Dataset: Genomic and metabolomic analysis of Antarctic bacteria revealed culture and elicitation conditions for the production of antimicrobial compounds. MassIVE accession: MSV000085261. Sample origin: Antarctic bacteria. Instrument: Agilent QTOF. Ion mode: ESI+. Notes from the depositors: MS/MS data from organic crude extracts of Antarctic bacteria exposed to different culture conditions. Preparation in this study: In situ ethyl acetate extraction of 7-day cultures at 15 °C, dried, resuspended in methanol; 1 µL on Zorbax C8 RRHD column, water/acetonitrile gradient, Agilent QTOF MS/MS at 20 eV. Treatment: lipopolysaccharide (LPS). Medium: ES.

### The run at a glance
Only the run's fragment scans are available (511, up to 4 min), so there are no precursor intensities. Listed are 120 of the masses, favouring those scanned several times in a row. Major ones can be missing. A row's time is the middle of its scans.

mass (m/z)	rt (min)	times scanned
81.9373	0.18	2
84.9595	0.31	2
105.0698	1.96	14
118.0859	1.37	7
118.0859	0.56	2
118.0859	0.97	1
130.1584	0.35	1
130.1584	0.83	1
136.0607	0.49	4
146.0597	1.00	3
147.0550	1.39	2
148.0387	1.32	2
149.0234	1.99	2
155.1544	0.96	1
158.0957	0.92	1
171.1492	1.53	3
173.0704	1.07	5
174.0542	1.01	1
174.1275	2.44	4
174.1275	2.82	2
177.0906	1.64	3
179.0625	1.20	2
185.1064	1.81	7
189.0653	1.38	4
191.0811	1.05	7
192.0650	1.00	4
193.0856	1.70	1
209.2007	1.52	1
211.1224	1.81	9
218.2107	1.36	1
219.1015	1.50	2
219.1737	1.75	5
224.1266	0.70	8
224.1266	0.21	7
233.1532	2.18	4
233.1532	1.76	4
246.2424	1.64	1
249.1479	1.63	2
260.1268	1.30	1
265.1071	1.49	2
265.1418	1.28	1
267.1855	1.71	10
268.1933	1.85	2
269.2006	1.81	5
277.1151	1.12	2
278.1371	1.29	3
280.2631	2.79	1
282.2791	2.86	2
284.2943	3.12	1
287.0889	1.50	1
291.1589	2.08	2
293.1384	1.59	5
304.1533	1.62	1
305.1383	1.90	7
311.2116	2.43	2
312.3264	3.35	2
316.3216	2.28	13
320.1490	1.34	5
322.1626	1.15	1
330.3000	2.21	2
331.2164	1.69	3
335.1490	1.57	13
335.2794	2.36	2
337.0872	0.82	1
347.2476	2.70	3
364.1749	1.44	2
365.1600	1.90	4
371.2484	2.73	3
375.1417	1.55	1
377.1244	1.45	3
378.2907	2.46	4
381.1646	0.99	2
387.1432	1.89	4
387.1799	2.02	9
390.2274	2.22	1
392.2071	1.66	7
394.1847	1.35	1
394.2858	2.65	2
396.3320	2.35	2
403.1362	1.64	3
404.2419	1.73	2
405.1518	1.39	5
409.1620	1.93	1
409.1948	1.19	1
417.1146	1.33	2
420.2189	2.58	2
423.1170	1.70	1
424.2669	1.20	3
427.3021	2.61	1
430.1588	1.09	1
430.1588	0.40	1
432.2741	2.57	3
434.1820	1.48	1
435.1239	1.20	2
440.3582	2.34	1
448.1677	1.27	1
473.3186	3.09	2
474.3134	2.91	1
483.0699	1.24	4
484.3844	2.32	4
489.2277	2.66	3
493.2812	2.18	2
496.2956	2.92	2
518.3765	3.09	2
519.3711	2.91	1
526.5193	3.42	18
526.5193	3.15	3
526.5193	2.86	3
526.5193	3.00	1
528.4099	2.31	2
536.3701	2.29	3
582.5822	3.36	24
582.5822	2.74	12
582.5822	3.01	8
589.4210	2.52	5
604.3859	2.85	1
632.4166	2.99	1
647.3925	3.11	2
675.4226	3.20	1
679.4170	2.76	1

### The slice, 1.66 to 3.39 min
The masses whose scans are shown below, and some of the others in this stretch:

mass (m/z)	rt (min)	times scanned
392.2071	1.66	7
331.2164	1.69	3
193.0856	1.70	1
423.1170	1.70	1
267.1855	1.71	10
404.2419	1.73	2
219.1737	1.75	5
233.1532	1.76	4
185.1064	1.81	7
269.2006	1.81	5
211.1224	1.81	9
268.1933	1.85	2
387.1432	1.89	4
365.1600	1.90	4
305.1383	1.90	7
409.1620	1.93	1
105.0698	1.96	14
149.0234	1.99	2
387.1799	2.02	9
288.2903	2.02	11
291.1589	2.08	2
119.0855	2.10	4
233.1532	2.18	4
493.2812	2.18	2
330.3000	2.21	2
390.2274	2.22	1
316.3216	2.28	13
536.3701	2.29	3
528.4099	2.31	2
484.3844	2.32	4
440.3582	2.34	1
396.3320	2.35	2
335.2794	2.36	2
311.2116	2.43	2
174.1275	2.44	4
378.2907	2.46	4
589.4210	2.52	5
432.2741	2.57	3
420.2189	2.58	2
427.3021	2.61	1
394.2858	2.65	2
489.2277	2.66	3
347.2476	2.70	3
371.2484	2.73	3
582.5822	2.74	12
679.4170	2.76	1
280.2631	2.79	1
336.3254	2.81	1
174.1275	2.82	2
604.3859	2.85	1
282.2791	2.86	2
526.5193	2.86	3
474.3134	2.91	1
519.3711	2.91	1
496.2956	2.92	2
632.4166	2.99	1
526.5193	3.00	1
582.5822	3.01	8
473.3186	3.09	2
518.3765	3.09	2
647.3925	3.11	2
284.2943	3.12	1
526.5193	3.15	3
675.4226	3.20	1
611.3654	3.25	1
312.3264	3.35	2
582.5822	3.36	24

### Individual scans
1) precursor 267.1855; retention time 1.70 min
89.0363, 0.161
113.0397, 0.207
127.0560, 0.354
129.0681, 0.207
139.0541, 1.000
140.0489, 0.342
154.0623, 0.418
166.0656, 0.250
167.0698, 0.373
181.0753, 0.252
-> Reads as calcium adduct ion (CaC14H29NO+).

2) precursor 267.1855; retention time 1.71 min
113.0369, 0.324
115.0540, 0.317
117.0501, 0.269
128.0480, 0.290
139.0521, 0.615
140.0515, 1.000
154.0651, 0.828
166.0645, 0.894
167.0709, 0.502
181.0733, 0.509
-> Reads as calcium adduct ion (CaC14H29NO+).

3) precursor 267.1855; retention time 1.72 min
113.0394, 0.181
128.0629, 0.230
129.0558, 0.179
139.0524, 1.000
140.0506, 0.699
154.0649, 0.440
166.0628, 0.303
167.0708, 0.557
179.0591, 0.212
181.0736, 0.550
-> Reads as calcium adduct ion (CaC14H29NO+).

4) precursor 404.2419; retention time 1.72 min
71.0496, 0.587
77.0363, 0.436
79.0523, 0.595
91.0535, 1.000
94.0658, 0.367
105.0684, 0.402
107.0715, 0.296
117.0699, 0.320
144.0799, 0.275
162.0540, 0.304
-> Ion formula probably C23H34NO5+.
Peak assignments: 162.0540 C9H8NO2+; 144.0799 C10H10N+; 117.0699 C9H9+; 107.0715 C4H11O3+; 105.0684 C8H9+; 94.0658 C6H8N+; 91.0535 C7H7+; 79.0523 C6H7+; 71.0496 C4H7O+

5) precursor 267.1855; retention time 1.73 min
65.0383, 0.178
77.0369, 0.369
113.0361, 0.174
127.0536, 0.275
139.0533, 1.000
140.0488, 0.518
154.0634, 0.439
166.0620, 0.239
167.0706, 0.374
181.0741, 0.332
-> Reads as calcium adduct ion (CaC14H29NO+).

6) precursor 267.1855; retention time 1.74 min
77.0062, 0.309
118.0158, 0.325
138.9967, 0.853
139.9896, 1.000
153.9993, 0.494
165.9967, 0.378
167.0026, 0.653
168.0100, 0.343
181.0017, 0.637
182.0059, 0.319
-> Ion formula probably C18H23N2+. This scan alone may not settle the call. Much of the strong signal is not assigned to this ion.

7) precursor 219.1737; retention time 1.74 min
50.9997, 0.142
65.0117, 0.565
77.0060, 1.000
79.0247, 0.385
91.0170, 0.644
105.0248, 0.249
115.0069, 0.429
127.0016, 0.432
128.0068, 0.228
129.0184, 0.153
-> Composition C15H23O+; not identified further. This scan alone may not settle the call. Much of the strong signal is not assigned to this ion.

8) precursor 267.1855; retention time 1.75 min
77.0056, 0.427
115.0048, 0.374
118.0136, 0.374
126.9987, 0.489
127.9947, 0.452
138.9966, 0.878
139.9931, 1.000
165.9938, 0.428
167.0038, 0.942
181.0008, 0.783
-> Ion formula probably C18H23N2+. This scan alone may not settle the call. Much of the strong signal is not assigned to this ion.

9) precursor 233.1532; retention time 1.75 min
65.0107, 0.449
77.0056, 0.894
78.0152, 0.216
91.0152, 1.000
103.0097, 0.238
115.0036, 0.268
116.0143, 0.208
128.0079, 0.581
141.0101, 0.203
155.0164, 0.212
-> Ion formula probably C15H21O2+. This scan alone may not settle the call. Much of the strong signal is not assigned to this ion.

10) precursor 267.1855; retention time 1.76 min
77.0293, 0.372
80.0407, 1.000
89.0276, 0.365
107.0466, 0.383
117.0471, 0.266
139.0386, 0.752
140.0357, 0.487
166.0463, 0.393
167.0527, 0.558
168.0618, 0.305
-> Ion formula probably C18H23N2+. This scan alone may not settle the call. Much of the strong signal is not assigned to this ion.

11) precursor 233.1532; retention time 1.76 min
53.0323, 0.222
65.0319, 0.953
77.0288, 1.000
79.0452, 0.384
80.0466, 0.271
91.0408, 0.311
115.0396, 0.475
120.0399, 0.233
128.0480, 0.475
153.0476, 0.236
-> Ion formula probably C15H21O2+. This scan alone may not settle the call. Much of the strong signal is not assigned to this ion.

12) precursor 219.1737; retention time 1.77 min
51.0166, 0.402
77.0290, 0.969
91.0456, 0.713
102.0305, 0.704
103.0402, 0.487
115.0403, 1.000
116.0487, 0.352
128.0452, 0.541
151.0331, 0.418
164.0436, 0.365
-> Ion formula probably C15H23O+. This scan alone may not settle the call. Much of the strong signal is not assigned to this ion.

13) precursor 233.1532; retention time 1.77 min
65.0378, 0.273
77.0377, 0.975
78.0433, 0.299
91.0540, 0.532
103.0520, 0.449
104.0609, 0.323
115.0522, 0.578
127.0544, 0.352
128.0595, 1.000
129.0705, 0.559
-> Ion formula probably C15H21O2+.
Peak assignments: 129.0705 C10H9+; 127.0544 C10H7+; 91.0540 C7H7+; 77.0377 C6H5+; 65.0378 C5H5+

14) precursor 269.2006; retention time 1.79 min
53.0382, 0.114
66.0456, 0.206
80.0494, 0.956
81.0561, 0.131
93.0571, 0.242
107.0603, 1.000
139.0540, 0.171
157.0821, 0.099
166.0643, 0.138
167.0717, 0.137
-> Likely 6PPD, CC(C)CC(C)Nc1ccc(Nc2ccccc2)cc1 (C18H24N2, [M+H]+). Likely class: Organonitrogen compounds.
Structure candidates for C18H24N2 [M+H]+, most likely first: 6PPD, CC(C)CC(C)Nc1ccc(Nc2ccccc2)cc1 88%; 4-N-hexan-2-yl-1-N-phenylbenzene-1,4-diamine, CCCCC(C)Nc1ccc(Nc2ccccc2)cc1 4%; not listed 8%
Peak assignments: 139.0540 C11H7+; 107.0603 C6H7N2+; 80.0494 C5H6N+; 53.0382 C4H5+

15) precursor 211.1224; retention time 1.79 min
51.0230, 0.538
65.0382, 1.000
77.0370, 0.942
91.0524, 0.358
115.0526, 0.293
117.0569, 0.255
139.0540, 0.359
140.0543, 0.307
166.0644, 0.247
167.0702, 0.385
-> C14H15N2+; most likely C14H14N2 as [M+H]+. No structure assigned.
Structure candidates for C14H14N2 [M+H]+, most likely first: N,N-diphenylaziridin-1-amine, c1ccc(N(c2ccccc2)N2CC2)cc1 7%; 2-ethenyl-1,1-diphenylhydrazine, C=CNN(c1ccccc1)c1ccccc1 5%; not listed 88%
Peak assignments: 166.0644 C12H8N+ loss of C2H7N; 139.0540 C11H7+ loss of C3H8N2; 115.0526 C9H7+ loss of C5H8N2; 91.0524 C7H7+; 77.0370 C6H5+; 65.0382 C5H5+; 51.0230 C4H3+

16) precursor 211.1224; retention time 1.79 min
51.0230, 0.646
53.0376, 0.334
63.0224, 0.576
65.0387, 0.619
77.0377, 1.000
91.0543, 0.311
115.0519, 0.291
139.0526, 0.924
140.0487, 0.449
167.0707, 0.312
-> C14H15N2+; most likely C14H14N2 as [M+H]+. No structure assigned.
Structure candidates for C14H14N2 [M+H]+, most likely first: N,N-diphenylaziridin-1-amine, c1ccc(N(c2ccccc2)N2CC2)cc1 7%; 2-ethenyl-1,1-diphenylhydrazine, C=CNN(c1ccccc1)c1ccccc1 5%; not listed 88%
Peak assignments: 140.0487 C10H6N+ loss of C4H9N; 139.0526 C11H7+ loss of C3H8N2; 91.0543 C7H7+; 77.0377 C6H5+; 65.0387 C5H5+; 63.0224 C5H3+; 53.0376 C4H5+; 51.0230 C4H3+

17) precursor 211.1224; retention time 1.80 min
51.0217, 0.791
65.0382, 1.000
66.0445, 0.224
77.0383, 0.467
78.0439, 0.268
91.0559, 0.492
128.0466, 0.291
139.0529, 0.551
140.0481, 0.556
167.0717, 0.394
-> C14H15N2+; most likely C14H14N2 as [M+H]+. No structure assigned.
Structure candidates for C14H14N2 [M+H]+, most likely first: N,N-diphenylaziridin-1-amine, c1ccc(N(c2ccccc2)N2CC2)cc1 7%; 2-ethenyl-1,1-diphenylhydrazine, C=CNN(c1ccccc1)c1ccccc1 5%; not listed 88%
Peak assignments: 140.0481 C10H6N+ loss of C4H9N; 139.0529 C11H7+ loss of C3H8N2; 77.0383 C6H5+; 65.0382 C5H5+; 51.0217 C4H3+

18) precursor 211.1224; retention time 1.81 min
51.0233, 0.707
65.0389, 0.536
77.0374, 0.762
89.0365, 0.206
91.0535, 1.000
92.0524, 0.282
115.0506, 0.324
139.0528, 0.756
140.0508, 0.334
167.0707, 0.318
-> C14H15N2+; most likely C14H14N2 as [M+H]+. No structure assigned.
Structure candidates for C14H14N2 [M+H]+, most likely first: N,N-diphenylaziridin-1-amine, c1ccc(N(c2ccccc2)N2CC2)cc1 7%; 2-ethenyl-1,1-diphenylhydrazine, C=CNN(c1ccccc1)c1ccccc1 5%; not listed 88%
Peak assignments: 139.0528 C11H7+ loss of C3H8N2; 91.0535 C7H7+; 77.0374 C6H5+; 65.0389 C5H5+; 51.0233 C4H3+

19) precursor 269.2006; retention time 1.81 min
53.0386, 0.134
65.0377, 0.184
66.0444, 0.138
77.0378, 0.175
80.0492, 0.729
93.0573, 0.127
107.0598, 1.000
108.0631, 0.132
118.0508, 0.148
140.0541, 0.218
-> Likely 6PPD, CC(C)CC(C)Nc1ccc(Nc2ccccc2)cc1 (C18H24N2, [M+H]+). Likely class: Organonitrogen compounds.
Structure candidates for C18H24N2 [M+H]+, most likely first: 6PPD, CC(C)CC(C)Nc1ccc(Nc2ccccc2)cc1 87%; 4-N-hexan-2-yl-1-N-phenylbenzene-1,4-diamine, CCCCC(C)Nc1ccc(Nc2ccccc2)cc1 4%; not listed 9%
Peak assignments: 107.0598 C6H7N2+; 80.0492 C5H6N+; 77.0378 C6H5+ phenyl; 65.0377 C5H5+; 53.0386 C4H5+

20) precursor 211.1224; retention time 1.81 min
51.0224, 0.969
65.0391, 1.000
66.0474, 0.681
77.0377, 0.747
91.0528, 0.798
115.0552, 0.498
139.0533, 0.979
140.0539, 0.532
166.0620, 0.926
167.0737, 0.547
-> C14H15N2+; most likely C14H14N2 as [M+H]+. No structure assigned.
Structure candidates for C14H14N2 [M+H]+, most likely first: N,N-diphenylaziridin-1-amine, c1ccc(N(c2ccccc2)N2CC2)cc1 7%; 2-ethenyl-1,1-diphenylhydrazine, C=CNN(c1ccccc1)c1ccccc1 5%; not listed 88%
Peak assignments: 139.0533 C11H7+ loss of C3H8N2; 115.0552 C9H7+ loss of C5H8N2; 91.0528 C7H7+; 77.0377 C6H5+; 65.0391 C5H5+; 51.0224 C4H3+

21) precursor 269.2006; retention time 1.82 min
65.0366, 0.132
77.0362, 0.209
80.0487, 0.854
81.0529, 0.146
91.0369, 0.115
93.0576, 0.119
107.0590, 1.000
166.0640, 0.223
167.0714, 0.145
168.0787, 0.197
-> Likely 6PPD, CC(C)CC(C)Nc1ccc(Nc2ccccc2)cc1 (C18H24N2, [M+H]+). Likely class: Organonitrogen compounds.
Structure candidates for C18H24N2 [M+H]+, most likely first: 6PPD, CC(C)CC(C)Nc1ccc(Nc2ccccc2)cc1 86%; 4-N-hexan-2-yl-1-N-phenylbenzene-1,4-diamine, CCCCC(C)Nc1ccc(Nc2ccccc2)cc1 4%; not listed 10%
Peak assignments: 168.0787 C12H10N+; 107.0590 C6H7N2+; 80.0487 C5H6N+

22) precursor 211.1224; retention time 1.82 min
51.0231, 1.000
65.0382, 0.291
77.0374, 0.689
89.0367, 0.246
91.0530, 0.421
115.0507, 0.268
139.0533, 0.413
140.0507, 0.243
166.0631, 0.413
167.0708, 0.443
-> C14H15N2+; most likely C14H14N2 as [M+H]+. No structure assigned.
Structure candidates for C14H14N2 [M+H]+, most likely first: N,N-diphenylaziridin-1-amine, c1ccc(N(c2ccccc2)N2CC2)cc1 7%; 2-ethenyl-1,1-diphenylhydrazine, C=CNN(c1ccccc1)c1ccccc1 5%; not listed 88%
Peak assignments: 166.0631 C12H8N+ loss of C2H7N; 139.0533 C11H7+ loss of C3H8N2; 91.0530 C7H7+; 89.0367 C7H5+; 77.0374 C6H5+; 65.0382 C5H5+; 51.0231 C4H3+

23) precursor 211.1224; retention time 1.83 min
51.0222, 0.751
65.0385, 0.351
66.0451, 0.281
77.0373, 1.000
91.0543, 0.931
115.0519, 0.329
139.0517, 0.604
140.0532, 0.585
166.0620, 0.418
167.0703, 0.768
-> Composition C14H15N2+; not identified further. This scan alone may not settle the call. Much of the strong signal is not assigned to this ion.

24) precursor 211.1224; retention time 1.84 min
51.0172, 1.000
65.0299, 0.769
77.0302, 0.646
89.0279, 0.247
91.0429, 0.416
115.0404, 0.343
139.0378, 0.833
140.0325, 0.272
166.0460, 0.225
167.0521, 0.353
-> Ion formula probably C14H15N2+. This scan alone may not settle the call. Much of the strong signal is not assigned to this ion.

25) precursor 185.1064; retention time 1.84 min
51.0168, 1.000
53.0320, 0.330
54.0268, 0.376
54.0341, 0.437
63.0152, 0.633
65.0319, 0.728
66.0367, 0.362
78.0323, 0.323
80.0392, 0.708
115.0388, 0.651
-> Composition C12H13N2+; not identified further. This scan alone may not settle the call. Much of the strong signal is not assigned to this ion.

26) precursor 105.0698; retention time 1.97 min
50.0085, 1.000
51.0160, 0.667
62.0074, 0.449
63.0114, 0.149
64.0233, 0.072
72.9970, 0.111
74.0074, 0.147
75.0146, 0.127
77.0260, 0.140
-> Composition C8H9+; not identified further. Much of the strong signal is not assigned to this ion.

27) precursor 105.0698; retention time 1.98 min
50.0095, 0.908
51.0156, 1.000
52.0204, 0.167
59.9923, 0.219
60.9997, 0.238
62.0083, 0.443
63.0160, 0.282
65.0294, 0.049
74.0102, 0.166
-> Composition C8H9+; not identified further. Much of the strong signal is not assigned to this ion.

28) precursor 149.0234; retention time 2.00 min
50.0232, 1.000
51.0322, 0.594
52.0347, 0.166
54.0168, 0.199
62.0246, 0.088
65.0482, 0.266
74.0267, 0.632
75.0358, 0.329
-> Ion formula probably C8H5O3+. Much of the strong signal is not assigned to this ion.

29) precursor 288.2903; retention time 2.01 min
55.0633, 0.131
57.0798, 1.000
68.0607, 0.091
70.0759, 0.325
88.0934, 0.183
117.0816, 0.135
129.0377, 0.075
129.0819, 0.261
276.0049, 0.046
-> Ion formula probably C17H38NO2+. This scan alone may not settle the call. Much of the strong signal is not assigned to this ion.

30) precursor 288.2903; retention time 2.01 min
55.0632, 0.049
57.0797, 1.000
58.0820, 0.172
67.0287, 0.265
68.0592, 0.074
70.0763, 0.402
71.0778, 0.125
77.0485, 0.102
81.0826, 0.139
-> Ion formula probably C17H38NO2+. This scan alone may not settle the call. Much of the strong signal is not assigned to this ion.

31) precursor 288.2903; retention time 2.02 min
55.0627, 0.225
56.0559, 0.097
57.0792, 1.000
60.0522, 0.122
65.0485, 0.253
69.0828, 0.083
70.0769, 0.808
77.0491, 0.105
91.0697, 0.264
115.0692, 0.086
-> Ion formula probably C17H38NO2+. This scan alone may not settle the call. Much of the strong signal is not assigned to this ion.

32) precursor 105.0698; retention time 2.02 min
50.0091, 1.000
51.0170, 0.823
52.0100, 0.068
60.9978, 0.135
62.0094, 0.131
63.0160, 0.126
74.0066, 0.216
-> Composition C8H9+; not identified further. Much of the strong signal is not assigned to this ion.

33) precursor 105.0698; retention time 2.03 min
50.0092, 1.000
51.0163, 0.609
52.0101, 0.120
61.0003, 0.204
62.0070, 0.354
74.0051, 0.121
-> Composition C8H9+; not identified further. Much of the strong signal is not assigned to this ion.

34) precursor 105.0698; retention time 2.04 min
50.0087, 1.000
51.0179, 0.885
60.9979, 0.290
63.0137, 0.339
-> Composition C8H9+; not identified further. Much of the strong signal is not assigned to this ion.

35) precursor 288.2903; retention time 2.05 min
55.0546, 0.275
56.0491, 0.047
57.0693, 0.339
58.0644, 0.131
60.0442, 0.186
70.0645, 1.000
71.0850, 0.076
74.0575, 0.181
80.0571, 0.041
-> Ion formula probably C17H38NO2+.
Peak assignments: 71.0850 C5H11+; 57.0693 C4H9+; 55.0546 C4H7+

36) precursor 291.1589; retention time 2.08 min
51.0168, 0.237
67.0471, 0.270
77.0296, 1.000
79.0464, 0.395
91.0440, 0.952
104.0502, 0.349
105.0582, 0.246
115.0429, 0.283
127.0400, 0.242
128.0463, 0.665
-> Ion formula probably C17H23O4+. This scan alone may not settle the call. Much of the strong signal is not assigned to this ion.

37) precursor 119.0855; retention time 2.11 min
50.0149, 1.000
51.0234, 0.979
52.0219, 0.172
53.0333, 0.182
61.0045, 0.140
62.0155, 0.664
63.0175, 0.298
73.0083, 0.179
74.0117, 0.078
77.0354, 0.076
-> Composition C9H11+; not identified further. This scan alone may not settle the call.
Peak assignments: 51.0234 C4H3+ loss of C5H8

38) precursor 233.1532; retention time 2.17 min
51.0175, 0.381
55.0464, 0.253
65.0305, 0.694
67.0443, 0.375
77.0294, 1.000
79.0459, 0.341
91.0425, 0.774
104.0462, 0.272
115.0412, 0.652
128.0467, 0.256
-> Composition C15H21O2+; not identified further. This scan alone may not settle the call. Much of the strong signal is not assigned to this ion.

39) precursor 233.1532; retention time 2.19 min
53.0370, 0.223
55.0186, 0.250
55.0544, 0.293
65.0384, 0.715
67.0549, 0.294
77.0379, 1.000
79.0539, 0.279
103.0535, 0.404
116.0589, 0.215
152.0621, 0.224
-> C15H21O2+; most likely C15H20O2 as [M+H]+. No structure assigned.
Peak assignments: 103.0535 C8H7+; 79.0539 C6H7+; 77.0379 C6H5+; 67.0549 C5H7+; 65.0384 C5H5+; 55.0544 C4H7+; 55.0186 C3H3O+; 53.0370 C4H5+

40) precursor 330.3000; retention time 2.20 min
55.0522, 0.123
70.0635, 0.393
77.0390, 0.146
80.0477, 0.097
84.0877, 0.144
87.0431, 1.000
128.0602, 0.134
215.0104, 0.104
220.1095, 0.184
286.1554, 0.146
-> Composition C19H40NO3+; not identified further. This scan alone may not settle the call.
Peak assignments: 87.0431 C4H7O2+; 80.0477 C5H6N+; 77.0390 C6H5+; 70.0635 C4H8N+

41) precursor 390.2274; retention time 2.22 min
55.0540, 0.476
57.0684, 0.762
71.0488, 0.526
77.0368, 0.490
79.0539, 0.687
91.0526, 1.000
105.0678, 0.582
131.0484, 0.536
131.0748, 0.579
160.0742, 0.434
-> Fragments with one fitting formula: 57.0684 C4H9+, 55.0540 C4H7+.

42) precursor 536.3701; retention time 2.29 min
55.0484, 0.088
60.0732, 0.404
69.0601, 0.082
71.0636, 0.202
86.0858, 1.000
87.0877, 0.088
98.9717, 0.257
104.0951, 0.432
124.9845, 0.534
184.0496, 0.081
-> Composition C27H55NO7P+; not identified further. This scan alone may not settle the call. Much of the strong signal is not assigned to this ion.

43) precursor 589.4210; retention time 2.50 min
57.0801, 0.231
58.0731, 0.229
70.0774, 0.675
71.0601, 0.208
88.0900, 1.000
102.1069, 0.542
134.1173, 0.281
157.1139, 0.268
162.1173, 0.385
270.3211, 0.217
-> Fragments with one fitting formula: 134.1173 C6H16NO2+, 71.0601 C3H7N2+.

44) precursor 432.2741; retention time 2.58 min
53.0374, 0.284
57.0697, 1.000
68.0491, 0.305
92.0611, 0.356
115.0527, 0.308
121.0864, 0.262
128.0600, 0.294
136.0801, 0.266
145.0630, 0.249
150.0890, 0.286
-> Fragments with one fitting formula: 57.0697 C4H9+. Ranked ion formulas (unconfirmed): C22H42NO5S+ 0.26.

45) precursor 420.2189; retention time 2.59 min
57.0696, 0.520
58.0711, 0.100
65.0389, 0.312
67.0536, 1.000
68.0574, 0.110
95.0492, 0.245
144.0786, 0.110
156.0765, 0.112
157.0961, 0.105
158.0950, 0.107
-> Fragments with one fitting formula: 65.0389 C5H5+, 57.0696 C4H9+. Ranked ion formulas (unconfirmed): C19H34NO9+ 0.15.

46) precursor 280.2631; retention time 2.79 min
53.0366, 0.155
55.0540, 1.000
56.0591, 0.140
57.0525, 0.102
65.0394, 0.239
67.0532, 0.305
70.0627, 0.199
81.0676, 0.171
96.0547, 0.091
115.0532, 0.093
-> Ion formula probably C18H34NO+. This scan alone may not settle the call.
Peak assignments: 67.0532 C5H7+; 65.0394 C5H5+; 55.0540 C4H7+

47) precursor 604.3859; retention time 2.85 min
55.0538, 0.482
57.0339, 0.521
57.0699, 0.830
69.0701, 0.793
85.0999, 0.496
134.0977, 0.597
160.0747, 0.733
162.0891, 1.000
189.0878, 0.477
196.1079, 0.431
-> Fragments with one fitting formula: 85.0999 C6H13+, 69.0701 C5H9+, 57.0699 C4H9+, 57.0339 C3H5O+, 55.0538 C4H7+.

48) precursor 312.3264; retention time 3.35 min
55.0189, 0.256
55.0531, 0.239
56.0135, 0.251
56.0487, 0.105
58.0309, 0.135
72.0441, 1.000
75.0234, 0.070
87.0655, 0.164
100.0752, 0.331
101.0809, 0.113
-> C20H42NO+; most likely C20H41NO as [M+H]+. No structure assigned.
Peak assignments: 100.0752 C5H10NO+; 72.0441 C3H6NO+; 56.0487 C3H6N+; 55.0531 C4H7+; 55.0189 C3H3O+

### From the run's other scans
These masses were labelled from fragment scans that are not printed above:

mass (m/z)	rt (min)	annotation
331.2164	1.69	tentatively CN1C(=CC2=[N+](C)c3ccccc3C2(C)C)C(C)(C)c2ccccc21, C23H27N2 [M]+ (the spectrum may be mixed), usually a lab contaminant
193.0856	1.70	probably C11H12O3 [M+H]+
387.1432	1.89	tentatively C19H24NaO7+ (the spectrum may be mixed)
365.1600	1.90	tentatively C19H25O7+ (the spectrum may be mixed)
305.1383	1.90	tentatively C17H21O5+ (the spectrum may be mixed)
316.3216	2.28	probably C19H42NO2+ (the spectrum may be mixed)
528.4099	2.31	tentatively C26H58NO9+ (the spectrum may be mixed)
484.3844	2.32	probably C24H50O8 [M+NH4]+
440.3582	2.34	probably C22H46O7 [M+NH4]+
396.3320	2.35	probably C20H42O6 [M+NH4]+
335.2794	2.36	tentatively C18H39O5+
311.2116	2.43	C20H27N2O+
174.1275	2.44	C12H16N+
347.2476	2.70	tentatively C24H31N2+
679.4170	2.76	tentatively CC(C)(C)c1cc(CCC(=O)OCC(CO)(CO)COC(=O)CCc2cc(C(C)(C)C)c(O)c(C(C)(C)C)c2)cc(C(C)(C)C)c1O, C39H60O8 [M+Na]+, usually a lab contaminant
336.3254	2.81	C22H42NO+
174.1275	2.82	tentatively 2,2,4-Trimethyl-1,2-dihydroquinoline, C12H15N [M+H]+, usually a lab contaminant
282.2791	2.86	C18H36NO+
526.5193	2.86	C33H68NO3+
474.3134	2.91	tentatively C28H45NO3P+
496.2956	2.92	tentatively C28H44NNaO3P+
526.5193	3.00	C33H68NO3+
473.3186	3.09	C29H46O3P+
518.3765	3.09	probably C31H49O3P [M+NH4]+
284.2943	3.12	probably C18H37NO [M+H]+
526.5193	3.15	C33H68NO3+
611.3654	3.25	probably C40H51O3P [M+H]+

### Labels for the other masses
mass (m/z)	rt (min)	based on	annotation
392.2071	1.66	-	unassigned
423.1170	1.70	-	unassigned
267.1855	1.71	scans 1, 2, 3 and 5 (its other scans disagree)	probably a calcium adduct ion
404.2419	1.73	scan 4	tentatively C23H34NO5+
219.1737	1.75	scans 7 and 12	probably C15H23O+ (the spectrum may be mixed)
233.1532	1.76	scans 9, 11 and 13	tentatively C15H21O2+ (the spectrum may be mixed)
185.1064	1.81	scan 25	probably C12H13N2+ (the spectrum may be mixed)
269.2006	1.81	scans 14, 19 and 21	likely 6PPD, C18H24N2 [M+H]+, usually a lab contaminant
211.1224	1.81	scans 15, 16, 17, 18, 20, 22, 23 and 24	probably C14H14N2 [M+H]+
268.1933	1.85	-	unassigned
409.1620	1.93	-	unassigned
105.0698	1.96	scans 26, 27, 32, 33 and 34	probably C8H9+ (the spectrum may be mixed)
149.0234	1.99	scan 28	tentatively C8H5O3+ (the spectrum may be mixed)
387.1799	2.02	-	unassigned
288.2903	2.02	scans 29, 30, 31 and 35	tentatively C17H38NO2+ (the spectrum may be mixed)
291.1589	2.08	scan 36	tentatively C17H23O4+ (the spectrum may be mixed)
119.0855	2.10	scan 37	probably C9H11+
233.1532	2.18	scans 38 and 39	probably C15H20O2 [M+H]+
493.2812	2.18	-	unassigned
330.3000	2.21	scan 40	probably C19H40NO3+
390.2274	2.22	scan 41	unassigned
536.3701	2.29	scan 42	probably C27H55NO7P+ (the spectrum may be mixed)
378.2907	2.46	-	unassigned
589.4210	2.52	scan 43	unassigned
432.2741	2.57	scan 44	unassigned
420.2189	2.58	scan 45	unassigned
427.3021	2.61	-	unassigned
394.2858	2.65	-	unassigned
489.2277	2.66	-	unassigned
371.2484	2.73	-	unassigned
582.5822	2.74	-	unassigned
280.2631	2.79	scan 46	tentatively C18H34NO+
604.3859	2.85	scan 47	unassigned
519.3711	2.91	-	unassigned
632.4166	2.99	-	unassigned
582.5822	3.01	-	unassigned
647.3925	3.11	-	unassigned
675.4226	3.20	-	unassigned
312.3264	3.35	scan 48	probably C20H41NO [M+H]+
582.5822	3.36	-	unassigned